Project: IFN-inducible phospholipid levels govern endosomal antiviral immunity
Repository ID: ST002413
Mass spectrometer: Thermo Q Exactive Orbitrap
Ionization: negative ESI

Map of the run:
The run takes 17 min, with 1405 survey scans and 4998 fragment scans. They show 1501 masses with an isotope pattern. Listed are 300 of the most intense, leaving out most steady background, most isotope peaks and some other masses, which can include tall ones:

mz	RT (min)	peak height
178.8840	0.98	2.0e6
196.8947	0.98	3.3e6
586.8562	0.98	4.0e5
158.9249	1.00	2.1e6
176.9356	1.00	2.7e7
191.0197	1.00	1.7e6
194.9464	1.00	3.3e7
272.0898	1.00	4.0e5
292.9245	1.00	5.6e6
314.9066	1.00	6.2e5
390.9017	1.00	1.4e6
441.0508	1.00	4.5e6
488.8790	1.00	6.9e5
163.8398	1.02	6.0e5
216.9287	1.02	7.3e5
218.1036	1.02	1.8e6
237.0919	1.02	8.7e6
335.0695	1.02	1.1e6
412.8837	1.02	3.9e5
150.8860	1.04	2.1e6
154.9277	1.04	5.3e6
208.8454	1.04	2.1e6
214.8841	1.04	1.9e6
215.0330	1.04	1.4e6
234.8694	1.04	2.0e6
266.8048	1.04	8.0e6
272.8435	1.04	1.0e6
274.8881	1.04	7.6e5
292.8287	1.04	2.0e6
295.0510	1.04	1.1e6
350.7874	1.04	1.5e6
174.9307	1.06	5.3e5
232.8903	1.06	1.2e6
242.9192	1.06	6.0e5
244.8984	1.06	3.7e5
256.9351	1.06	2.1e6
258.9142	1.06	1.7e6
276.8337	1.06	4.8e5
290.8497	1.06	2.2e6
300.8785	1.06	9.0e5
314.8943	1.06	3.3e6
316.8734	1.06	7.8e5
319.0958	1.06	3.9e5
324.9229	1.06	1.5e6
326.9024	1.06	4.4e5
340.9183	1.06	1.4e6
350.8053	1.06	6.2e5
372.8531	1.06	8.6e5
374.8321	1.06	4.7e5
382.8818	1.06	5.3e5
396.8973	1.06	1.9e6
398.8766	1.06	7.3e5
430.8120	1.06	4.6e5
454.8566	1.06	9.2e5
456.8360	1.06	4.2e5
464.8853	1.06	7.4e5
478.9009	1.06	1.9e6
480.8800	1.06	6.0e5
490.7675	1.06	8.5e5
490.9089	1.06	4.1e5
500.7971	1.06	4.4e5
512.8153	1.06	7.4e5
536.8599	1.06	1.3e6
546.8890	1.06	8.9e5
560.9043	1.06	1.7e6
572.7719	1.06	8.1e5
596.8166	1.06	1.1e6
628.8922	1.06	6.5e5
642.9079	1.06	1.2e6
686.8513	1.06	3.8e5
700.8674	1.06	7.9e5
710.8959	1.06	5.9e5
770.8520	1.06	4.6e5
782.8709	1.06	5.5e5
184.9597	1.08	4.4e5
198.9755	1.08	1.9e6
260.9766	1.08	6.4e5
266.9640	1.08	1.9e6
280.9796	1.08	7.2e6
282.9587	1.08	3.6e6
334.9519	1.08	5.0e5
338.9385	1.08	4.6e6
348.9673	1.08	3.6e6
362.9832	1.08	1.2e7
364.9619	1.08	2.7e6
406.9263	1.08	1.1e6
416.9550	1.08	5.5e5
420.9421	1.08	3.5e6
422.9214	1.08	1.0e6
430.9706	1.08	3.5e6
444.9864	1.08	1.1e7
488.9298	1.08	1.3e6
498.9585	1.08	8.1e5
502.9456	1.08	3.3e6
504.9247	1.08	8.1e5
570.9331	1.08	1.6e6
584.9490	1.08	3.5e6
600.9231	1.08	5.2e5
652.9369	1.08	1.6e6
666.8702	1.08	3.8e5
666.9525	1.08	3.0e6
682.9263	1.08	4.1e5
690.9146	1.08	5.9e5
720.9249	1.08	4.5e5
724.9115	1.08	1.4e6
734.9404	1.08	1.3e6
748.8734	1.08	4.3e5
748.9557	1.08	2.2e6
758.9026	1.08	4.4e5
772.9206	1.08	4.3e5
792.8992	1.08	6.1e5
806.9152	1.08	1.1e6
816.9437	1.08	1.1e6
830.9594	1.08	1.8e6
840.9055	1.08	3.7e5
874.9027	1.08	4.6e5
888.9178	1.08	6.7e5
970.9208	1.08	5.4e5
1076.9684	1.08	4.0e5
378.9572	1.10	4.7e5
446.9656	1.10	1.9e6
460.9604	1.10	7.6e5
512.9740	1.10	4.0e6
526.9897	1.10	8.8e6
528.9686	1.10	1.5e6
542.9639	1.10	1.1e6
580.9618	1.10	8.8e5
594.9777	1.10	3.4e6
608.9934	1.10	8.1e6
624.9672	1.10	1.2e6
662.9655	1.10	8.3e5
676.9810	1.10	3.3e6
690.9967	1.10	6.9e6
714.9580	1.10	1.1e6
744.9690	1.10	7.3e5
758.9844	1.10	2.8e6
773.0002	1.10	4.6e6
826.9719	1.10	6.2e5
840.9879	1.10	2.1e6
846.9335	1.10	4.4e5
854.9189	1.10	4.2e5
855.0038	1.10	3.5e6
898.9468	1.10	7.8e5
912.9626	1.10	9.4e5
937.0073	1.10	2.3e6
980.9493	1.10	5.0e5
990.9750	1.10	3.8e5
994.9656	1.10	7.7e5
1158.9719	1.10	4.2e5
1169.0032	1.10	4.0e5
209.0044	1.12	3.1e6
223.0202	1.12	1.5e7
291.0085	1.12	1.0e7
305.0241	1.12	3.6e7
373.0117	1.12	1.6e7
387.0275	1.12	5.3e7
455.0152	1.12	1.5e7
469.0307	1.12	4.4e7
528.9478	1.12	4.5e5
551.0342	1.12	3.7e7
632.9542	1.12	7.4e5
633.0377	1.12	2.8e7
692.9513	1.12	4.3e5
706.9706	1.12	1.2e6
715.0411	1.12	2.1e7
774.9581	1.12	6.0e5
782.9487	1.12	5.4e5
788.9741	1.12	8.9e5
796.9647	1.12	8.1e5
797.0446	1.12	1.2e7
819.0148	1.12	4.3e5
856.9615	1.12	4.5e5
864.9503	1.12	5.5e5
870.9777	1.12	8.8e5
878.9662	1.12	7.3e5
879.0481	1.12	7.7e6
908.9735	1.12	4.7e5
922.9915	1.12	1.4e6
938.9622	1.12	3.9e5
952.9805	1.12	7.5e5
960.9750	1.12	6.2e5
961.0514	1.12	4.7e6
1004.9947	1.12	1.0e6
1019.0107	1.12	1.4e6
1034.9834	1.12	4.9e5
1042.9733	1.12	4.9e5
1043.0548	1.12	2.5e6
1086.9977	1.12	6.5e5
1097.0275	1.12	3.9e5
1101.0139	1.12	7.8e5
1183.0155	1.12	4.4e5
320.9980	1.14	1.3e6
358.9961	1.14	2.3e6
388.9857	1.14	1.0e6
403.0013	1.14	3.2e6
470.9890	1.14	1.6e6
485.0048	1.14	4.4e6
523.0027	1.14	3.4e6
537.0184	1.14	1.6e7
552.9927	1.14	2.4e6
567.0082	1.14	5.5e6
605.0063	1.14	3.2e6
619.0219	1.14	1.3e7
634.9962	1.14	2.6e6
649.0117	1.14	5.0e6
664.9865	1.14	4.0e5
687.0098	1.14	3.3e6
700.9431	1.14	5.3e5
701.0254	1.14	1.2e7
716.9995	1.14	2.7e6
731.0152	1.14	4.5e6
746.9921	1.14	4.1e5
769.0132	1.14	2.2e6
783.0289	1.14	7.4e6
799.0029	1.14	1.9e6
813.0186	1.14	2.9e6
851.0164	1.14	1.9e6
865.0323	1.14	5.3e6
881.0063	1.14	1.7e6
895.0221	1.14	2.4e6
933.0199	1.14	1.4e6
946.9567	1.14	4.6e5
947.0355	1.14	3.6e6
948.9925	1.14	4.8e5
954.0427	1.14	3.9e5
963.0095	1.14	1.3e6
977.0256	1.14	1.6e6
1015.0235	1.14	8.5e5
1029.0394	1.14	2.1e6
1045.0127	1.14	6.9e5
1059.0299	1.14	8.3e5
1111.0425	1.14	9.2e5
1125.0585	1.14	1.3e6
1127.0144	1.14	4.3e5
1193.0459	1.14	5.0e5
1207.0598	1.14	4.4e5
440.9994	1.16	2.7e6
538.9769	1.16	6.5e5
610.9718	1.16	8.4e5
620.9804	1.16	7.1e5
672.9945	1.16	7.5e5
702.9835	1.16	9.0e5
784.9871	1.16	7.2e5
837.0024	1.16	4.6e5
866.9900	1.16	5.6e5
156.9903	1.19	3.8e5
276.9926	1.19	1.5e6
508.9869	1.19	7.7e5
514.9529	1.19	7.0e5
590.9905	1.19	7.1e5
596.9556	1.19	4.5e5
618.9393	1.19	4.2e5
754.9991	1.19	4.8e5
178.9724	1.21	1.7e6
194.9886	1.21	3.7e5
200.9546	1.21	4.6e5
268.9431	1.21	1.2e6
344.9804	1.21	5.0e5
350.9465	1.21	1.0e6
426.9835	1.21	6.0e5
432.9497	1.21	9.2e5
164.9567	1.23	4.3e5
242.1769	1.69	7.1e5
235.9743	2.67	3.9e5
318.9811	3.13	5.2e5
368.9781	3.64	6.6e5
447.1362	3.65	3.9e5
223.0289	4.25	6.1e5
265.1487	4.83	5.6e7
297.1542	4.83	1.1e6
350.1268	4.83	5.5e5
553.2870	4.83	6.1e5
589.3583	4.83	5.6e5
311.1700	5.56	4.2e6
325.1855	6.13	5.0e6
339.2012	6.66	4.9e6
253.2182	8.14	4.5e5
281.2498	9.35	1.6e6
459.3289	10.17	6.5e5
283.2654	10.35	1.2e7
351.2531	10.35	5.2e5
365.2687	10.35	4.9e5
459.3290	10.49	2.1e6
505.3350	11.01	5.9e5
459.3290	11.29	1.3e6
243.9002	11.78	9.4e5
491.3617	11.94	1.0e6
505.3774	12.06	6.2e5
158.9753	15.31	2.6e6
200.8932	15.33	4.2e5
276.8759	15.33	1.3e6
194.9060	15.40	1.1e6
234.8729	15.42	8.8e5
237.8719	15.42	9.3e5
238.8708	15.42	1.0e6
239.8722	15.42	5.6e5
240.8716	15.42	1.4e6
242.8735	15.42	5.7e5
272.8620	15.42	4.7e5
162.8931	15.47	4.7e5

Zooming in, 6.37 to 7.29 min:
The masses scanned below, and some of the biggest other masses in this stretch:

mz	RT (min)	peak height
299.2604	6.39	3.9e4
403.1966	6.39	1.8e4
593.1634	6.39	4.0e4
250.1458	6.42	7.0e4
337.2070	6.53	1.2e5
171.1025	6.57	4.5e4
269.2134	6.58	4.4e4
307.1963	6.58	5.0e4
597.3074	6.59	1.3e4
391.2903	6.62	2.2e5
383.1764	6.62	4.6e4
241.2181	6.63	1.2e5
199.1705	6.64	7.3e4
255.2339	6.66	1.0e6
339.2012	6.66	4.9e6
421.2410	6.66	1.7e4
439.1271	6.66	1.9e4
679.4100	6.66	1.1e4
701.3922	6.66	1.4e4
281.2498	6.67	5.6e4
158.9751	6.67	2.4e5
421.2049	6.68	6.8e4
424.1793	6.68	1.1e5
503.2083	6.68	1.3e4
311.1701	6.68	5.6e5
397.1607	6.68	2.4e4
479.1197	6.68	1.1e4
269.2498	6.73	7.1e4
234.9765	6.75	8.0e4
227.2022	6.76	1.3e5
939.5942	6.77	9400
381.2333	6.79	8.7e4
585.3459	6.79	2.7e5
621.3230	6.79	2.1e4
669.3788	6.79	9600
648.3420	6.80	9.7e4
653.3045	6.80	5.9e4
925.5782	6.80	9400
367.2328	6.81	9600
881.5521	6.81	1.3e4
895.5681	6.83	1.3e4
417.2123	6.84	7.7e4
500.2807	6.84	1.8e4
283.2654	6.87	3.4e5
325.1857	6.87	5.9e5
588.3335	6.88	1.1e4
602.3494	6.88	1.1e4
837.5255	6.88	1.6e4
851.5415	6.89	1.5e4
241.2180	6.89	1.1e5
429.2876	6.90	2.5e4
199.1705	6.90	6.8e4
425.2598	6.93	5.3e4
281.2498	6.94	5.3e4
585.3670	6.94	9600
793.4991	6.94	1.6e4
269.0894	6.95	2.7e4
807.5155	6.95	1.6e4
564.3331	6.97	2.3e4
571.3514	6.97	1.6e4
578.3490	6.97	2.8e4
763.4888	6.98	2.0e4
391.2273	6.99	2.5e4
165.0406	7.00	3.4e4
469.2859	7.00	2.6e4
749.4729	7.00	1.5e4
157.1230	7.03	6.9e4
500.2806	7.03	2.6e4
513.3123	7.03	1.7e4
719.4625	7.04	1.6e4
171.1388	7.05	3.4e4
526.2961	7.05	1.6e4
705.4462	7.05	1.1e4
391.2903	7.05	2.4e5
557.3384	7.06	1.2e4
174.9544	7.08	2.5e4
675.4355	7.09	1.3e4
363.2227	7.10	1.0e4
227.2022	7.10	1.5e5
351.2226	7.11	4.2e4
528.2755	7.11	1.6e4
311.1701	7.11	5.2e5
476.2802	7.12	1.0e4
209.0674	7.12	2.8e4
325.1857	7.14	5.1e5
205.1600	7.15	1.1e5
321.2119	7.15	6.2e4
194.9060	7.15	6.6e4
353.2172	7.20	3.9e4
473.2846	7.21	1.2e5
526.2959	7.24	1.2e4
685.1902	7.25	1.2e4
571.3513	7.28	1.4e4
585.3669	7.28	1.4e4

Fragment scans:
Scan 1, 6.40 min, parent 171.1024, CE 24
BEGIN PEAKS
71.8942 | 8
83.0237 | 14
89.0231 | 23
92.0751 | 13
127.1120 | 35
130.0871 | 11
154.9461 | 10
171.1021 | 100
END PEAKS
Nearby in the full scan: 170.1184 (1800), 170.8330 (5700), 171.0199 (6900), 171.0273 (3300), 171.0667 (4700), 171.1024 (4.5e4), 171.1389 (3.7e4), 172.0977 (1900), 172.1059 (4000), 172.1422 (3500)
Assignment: Ion formula probably C9H15O3-. A better scan would help confirm this. The spectrum may be mixed.

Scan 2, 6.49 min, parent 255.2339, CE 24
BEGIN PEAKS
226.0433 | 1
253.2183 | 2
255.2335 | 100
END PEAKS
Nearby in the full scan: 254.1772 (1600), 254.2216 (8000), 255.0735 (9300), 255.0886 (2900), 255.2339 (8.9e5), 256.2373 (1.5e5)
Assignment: Composition C16H31O2-; not identified further. A better scan would help confirm this.

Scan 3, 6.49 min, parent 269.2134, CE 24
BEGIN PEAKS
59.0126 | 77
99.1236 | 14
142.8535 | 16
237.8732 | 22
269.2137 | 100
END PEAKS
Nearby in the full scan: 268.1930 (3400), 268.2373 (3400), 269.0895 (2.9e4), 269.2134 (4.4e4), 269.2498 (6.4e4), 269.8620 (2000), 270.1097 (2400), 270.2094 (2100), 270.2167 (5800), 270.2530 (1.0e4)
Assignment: Ion formula probably C16H29O3-. A better scan would help confirm this. Estimated probability 0.70. The spectrum may be mixed.
Peaks:
- 269.2137 = C16H29O3- precursor
- 59.0126 = C2H3O2-

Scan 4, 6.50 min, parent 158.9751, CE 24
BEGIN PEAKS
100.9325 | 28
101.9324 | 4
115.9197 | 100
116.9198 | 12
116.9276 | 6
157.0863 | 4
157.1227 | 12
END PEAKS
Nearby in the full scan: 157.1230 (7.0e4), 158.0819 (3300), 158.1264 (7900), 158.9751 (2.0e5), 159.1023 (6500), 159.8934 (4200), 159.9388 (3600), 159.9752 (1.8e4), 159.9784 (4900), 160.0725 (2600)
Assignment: Reads as inorganic or metal-containing ion. Estimated probability 0.80.

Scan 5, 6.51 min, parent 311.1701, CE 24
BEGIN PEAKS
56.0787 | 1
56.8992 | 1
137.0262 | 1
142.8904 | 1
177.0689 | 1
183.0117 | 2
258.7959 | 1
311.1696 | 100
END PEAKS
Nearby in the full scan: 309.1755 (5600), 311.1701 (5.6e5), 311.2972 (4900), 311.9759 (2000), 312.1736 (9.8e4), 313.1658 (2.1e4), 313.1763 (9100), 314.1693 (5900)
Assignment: Ion formula probably C17H27O3S-. A better scan would help confirm this.

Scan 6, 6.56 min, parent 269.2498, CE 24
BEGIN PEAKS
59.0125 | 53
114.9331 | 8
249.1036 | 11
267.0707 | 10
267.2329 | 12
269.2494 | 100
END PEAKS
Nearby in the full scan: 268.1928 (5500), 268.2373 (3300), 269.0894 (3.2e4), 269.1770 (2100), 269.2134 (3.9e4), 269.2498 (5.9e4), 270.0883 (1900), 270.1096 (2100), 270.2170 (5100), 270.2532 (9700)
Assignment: Ion formula probably C17H33O2-. Estimated probability 0.64. The spectrum may be mixed.
Peaks:
- 269.2494 = C17H33O2- precursor
- 59.0125 = C2H3O2-

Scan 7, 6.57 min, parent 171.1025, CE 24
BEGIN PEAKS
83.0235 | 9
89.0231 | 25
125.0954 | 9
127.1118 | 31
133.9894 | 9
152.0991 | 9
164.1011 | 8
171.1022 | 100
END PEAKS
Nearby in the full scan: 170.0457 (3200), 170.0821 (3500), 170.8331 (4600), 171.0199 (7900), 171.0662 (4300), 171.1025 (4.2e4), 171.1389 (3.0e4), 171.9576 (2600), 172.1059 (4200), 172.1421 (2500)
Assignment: Ion formula probably C9H15O3-. A better scan would help confirm this. Estimated probability 0.89. The spectrum may be mixed.
Peaks:
- 171.1022 = C9H15O3- precursor
- 127.1118 = C8H15O- loss of CO2
- 89.0231 = C3H5O3- loss of C6H10

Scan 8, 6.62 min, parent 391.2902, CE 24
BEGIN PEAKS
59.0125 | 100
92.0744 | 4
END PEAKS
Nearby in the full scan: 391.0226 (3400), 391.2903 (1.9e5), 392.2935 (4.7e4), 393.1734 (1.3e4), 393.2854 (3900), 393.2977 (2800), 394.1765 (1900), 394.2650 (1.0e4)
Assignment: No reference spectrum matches. Candidate ion formulas, none certain: C21H43O4S- 0.15.

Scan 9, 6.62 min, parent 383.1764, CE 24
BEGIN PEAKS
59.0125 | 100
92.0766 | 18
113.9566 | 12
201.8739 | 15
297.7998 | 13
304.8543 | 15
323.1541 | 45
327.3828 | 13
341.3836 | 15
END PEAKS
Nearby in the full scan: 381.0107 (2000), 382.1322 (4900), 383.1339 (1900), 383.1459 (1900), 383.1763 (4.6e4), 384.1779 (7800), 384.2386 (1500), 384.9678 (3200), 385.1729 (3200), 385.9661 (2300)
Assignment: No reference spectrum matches. No formula scored well. Mass differences fit C2H4O2 to 323.1541.

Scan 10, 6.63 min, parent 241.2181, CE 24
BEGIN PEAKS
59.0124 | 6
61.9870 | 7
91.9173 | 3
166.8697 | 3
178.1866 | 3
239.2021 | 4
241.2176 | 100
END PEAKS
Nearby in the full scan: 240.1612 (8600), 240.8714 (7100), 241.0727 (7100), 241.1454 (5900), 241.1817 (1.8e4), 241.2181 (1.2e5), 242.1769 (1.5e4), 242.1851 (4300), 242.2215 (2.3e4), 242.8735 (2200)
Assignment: Ion formula probably C15H29O2-. A better scan would help confirm this.

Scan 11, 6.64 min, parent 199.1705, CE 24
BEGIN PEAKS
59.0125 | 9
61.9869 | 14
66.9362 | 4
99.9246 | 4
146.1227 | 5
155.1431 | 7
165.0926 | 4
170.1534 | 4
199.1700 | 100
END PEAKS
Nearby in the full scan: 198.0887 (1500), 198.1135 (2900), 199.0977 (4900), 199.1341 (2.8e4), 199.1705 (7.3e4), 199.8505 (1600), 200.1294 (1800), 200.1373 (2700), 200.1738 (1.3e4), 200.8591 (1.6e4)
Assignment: Composition C12H23O2-; not identified further.

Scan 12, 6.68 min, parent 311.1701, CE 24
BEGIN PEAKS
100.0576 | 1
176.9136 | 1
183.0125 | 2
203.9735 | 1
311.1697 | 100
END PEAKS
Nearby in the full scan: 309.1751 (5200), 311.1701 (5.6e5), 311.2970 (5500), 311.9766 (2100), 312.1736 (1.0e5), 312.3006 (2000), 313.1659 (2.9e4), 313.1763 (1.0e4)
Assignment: Ion formula probably C17H27O3S-. A better scan would help confirm this.

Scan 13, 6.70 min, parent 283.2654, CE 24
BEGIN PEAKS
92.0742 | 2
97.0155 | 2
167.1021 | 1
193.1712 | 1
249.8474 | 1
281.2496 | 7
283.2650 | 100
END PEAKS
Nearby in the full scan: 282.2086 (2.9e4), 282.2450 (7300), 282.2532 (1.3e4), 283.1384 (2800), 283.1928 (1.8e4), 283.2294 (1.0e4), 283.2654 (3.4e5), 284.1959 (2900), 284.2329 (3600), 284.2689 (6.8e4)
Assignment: Ion C18H35O2-, likely [M-H]- of C18H36O2; structure open.

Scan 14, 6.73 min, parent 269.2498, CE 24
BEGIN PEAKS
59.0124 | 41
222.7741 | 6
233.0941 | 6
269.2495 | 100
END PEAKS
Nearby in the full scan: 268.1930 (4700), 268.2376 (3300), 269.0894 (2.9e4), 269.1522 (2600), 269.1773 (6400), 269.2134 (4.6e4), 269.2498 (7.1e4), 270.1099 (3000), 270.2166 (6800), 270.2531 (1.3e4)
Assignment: Composition C17H33O2-; not identified further. A better scan would help confirm this. The spectrum may be mixed.

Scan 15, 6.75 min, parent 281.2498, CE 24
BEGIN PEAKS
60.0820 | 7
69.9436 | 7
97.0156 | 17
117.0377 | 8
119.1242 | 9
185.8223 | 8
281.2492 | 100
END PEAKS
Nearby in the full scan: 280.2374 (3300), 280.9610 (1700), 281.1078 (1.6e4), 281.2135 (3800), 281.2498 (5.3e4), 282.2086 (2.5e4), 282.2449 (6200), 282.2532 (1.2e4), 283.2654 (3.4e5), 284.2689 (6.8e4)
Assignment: Ion formula probably C18H33O2-. A better scan would help confirm this.

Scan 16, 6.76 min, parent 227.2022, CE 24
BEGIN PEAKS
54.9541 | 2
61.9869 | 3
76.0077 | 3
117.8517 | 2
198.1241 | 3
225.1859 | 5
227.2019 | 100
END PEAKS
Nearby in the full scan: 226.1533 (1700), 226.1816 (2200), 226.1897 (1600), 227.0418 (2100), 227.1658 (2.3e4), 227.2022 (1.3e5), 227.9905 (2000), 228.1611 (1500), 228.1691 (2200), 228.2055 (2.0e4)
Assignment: Ion formula probably C14H27O2-.

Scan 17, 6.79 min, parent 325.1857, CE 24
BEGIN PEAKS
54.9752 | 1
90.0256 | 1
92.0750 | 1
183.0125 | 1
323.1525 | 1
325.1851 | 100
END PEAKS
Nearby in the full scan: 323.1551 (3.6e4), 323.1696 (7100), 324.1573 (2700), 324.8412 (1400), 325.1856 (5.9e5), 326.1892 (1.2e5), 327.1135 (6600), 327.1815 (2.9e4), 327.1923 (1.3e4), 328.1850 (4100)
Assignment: Ion formula probably C18H29O3S-. A better scan would help confirm this.

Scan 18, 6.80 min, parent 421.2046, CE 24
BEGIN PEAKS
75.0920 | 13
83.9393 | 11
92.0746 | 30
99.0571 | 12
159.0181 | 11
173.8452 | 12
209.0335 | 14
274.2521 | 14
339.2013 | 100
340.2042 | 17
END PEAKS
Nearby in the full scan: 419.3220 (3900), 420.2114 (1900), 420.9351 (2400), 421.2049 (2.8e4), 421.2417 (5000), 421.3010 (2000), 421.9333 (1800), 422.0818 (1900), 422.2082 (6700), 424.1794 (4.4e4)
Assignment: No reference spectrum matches. No formula scored well.

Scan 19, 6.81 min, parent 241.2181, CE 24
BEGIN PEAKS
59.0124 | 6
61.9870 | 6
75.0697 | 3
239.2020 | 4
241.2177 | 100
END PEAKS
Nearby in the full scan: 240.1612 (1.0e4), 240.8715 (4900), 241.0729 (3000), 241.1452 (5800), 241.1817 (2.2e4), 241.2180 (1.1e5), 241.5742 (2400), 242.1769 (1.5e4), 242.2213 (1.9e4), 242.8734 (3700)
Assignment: Ion formula probably C15H29O2-.

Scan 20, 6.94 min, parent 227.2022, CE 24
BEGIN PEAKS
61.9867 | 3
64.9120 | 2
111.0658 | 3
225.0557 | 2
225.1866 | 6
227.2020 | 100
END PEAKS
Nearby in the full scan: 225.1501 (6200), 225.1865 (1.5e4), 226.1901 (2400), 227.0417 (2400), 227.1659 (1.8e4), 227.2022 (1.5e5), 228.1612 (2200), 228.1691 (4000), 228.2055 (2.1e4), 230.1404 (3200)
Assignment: Composition C14H27O2-; not identified further.

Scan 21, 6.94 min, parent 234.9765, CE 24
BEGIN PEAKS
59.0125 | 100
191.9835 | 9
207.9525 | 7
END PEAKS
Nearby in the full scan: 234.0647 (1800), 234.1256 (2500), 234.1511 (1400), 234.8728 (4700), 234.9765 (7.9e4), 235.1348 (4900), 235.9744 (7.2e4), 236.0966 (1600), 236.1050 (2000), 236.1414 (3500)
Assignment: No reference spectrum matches. Candidate ion formulas, none certain: C6H4ClN2O6- 0.69.

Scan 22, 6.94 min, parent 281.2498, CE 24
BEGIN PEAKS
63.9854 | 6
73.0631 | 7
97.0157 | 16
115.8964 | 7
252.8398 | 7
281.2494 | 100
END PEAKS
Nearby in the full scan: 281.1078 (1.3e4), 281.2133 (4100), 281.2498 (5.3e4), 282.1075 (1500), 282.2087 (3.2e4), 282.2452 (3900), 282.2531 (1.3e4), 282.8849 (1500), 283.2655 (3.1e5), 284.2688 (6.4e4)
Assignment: Ion formula probably C18H33O2-. A better scan would help confirm this.

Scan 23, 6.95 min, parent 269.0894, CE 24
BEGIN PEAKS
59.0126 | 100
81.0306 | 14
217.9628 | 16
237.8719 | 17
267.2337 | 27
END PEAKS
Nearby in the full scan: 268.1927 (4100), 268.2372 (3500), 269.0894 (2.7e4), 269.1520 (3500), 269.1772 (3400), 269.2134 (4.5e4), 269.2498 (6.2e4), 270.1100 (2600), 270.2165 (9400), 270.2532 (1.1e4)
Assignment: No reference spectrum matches. Candidate ion formulas, none certain: C10H13N4O5- 0.11. The spectrum may be mixed.

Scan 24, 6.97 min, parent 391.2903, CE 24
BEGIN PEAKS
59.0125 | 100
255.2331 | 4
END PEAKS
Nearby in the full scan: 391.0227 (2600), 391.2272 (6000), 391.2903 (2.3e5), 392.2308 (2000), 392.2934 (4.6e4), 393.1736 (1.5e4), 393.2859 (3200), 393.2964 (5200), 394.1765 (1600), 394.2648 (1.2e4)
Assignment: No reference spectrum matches. Candidate ion formulas, none certain: C21H43O4S- 0.25.

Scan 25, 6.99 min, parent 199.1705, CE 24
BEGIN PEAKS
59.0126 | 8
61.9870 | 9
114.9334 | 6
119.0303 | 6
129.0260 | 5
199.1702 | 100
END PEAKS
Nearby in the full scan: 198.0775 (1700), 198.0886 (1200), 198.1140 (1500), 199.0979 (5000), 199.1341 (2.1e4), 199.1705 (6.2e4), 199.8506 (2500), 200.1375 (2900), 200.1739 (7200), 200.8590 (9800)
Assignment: Ion formula probably C12H23O2-.

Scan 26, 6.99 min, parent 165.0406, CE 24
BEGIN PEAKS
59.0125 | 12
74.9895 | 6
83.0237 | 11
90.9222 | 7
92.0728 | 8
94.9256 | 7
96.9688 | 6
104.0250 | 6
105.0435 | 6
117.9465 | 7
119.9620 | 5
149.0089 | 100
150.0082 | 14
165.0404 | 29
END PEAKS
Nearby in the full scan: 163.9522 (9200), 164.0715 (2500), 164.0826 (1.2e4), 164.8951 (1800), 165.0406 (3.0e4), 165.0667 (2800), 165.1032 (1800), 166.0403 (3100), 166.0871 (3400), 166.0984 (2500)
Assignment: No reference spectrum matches. No formula scored well.

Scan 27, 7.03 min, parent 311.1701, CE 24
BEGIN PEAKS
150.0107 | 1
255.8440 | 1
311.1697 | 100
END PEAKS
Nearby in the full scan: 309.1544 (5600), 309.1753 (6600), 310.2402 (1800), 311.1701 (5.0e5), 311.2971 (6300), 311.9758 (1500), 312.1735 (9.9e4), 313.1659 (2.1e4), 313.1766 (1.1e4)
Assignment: Ion formula probably C17H27O3S-. A better scan would help confirm this.

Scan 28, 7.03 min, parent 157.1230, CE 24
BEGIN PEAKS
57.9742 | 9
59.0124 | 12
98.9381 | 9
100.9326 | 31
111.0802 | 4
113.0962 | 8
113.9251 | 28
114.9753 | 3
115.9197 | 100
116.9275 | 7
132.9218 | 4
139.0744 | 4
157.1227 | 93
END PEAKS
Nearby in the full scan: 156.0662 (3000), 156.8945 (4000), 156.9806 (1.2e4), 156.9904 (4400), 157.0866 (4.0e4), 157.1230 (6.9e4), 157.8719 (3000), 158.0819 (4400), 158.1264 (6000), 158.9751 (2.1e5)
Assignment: Ion formula probably C9H17O2-. Some main peaks are unassigned, so the spectrum may be mixed. The spectrum may be mixed.

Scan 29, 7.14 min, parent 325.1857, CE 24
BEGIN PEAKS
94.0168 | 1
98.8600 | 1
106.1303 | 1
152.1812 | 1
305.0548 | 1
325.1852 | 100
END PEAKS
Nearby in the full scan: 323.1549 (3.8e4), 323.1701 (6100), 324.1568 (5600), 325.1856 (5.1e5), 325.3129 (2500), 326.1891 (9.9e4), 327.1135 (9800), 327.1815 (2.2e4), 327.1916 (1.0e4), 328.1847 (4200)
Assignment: Ion formula probably C18H29O3S-. A better scan would help confirm this.

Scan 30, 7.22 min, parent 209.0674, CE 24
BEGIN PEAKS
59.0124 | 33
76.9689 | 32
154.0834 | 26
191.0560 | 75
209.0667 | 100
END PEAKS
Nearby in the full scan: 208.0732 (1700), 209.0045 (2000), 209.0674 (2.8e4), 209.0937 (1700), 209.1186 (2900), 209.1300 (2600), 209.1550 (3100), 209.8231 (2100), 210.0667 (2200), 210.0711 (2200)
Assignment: Reads as inorganic or metal-containing ion. A better scan would help confirm this. Estimated probability 0.78.

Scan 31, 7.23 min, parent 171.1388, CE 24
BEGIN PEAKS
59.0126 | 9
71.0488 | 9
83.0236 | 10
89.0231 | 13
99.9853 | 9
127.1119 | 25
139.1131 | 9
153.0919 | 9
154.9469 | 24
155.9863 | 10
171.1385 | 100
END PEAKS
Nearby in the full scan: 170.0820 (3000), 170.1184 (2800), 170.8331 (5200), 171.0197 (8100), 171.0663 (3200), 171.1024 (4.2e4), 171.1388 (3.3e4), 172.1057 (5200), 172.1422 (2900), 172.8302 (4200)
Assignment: Ion formula probably C10H19O2-. A better scan would help confirm this. The spectrum may be mixed.

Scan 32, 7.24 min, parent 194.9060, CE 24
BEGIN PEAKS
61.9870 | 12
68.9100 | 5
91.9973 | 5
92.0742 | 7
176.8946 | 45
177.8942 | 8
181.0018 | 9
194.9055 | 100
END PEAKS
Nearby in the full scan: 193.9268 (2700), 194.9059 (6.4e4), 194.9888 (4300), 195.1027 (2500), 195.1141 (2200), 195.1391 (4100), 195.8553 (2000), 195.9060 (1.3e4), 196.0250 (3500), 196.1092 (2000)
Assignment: Reads as inorganic or metal-containing ion. Estimated probability 0.80.

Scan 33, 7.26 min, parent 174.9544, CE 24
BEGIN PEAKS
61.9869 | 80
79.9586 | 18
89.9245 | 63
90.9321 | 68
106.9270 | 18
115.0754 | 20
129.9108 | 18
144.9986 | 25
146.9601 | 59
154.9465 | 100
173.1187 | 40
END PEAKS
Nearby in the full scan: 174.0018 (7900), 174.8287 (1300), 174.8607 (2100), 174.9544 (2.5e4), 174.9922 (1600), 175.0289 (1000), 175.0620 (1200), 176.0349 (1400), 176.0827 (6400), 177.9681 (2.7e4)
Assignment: Reads as inorganic or metal-containing ion. Estimated probability 0.80.

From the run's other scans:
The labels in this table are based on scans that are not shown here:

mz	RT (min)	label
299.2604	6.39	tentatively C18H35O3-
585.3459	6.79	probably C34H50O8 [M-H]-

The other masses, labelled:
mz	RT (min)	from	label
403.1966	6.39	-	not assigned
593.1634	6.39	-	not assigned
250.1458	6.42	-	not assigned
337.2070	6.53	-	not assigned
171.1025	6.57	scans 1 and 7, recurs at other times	tentatively C9H15O3- (the spectrum may be mixed) (perhaps background, or a peak's tail)
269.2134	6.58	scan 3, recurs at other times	tentatively C16H29O3- (the spectrum may be mixed) (perhaps background, or a peak's tail)
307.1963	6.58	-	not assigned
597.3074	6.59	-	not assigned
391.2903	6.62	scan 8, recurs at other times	not assigned (perhaps background, or a peak's tail)
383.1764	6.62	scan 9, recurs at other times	not assigned (perhaps background, or a peak's tail)
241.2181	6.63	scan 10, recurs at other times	tentatively C15H29O2- (perhaps background, or a peak's tail)
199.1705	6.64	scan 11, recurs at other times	probably C12H23O2- (perhaps background, or a peak's tail)
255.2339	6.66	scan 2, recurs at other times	probably C16H31O2- (perhaps background, or a peak's tail)
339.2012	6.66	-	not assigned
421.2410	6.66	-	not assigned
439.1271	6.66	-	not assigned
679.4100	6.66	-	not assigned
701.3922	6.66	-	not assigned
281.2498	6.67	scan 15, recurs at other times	tentatively C18H33O2- (perhaps background, or a peak's tail)
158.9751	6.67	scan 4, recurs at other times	probably an inorganic or metal-containing ion (perhaps background, or a peak's tail)
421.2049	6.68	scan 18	not assigned
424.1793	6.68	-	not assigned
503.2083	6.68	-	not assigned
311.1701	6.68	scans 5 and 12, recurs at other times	tentatively C17H27O3S- (perhaps background, or a peak's tail)
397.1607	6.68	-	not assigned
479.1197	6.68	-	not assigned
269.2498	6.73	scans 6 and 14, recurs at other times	tentatively C17H33O2- (the spectrum may be mixed) (perhaps background, or a peak's tail)
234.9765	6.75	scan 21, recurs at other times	not assigned (perhaps background, or a peak's tail)
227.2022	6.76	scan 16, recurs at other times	tentatively C14H27O2- (perhaps background, or a peak's tail)
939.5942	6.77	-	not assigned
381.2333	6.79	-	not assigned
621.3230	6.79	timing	probably [M+Cl]- of the molecule that gives 585.3459 (C34H50O8)
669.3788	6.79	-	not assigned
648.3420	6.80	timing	probably [M+NO3]- of the molecule that gives 585.3459 (C34H50O8)
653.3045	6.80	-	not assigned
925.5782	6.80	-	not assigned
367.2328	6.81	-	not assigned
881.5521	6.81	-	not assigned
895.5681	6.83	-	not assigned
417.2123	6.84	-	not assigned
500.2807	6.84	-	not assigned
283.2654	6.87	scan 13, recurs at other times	probably C18H36O2 [M-H]- (perhaps background, or a peak's tail)
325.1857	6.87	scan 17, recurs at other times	tentatively C18H29O3S- (perhaps background, or a peak's tail)
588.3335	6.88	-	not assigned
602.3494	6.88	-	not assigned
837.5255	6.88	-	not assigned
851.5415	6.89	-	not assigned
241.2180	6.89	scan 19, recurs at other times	tentatively C15H29O2- (perhaps background, or a peak's tail)
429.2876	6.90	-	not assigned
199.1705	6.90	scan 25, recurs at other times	tentatively C12H23O2- (perhaps background, or a peak's tail)
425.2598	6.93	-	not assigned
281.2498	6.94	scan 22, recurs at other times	tentatively C18H33O2- (perhaps background, or a peak's tail)
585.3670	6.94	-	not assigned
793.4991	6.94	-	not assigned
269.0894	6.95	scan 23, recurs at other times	not assigned (perhaps background, or a peak's tail)
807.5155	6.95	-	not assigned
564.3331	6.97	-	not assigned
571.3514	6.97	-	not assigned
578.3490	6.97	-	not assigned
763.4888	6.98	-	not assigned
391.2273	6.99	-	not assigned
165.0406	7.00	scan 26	not assigned
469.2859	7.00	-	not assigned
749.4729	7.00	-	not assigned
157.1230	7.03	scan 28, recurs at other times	tentatively C9H17O2- (the spectrum may be mixed) (perhaps background, or a peak's tail)
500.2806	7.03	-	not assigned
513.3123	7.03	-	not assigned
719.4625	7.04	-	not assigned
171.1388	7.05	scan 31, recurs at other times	tentatively C10H19O2- (the spectrum may be mixed) (perhaps background, or a peak's tail)
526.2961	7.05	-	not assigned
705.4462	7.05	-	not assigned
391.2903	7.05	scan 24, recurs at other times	not assigned (perhaps background, or a peak's tail)
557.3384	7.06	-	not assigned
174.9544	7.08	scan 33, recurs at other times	probably an inorganic or metal-containing ion (perhaps background, or a peak's tail)
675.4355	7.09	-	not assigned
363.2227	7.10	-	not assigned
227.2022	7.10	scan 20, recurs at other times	probably C14H27O2- (perhaps background, or a peak's tail)
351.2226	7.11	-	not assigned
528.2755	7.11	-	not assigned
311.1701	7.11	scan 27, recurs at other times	tentatively C17H27O3S- (perhaps background, or a peak's tail)
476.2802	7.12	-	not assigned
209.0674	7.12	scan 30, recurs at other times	probably an inorganic or metal-containing ion (perhaps background, or a peak's tail)
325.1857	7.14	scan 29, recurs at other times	tentatively C18H29O3S- (perhaps background, or a peak's tail)
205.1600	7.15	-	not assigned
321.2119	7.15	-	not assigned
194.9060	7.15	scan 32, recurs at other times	probably an inorganic or metal-containing ion (perhaps background, or a peak's tail)
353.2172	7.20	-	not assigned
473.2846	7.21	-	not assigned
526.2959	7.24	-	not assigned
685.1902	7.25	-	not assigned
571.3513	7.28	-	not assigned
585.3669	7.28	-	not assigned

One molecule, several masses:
- At 6.79 min, 3 masses probably come from one molecule, C34H50O8: 585.3459 [M-H]-, 621.3230 [M+Cl]- and 648.3420 [M+NO3]-.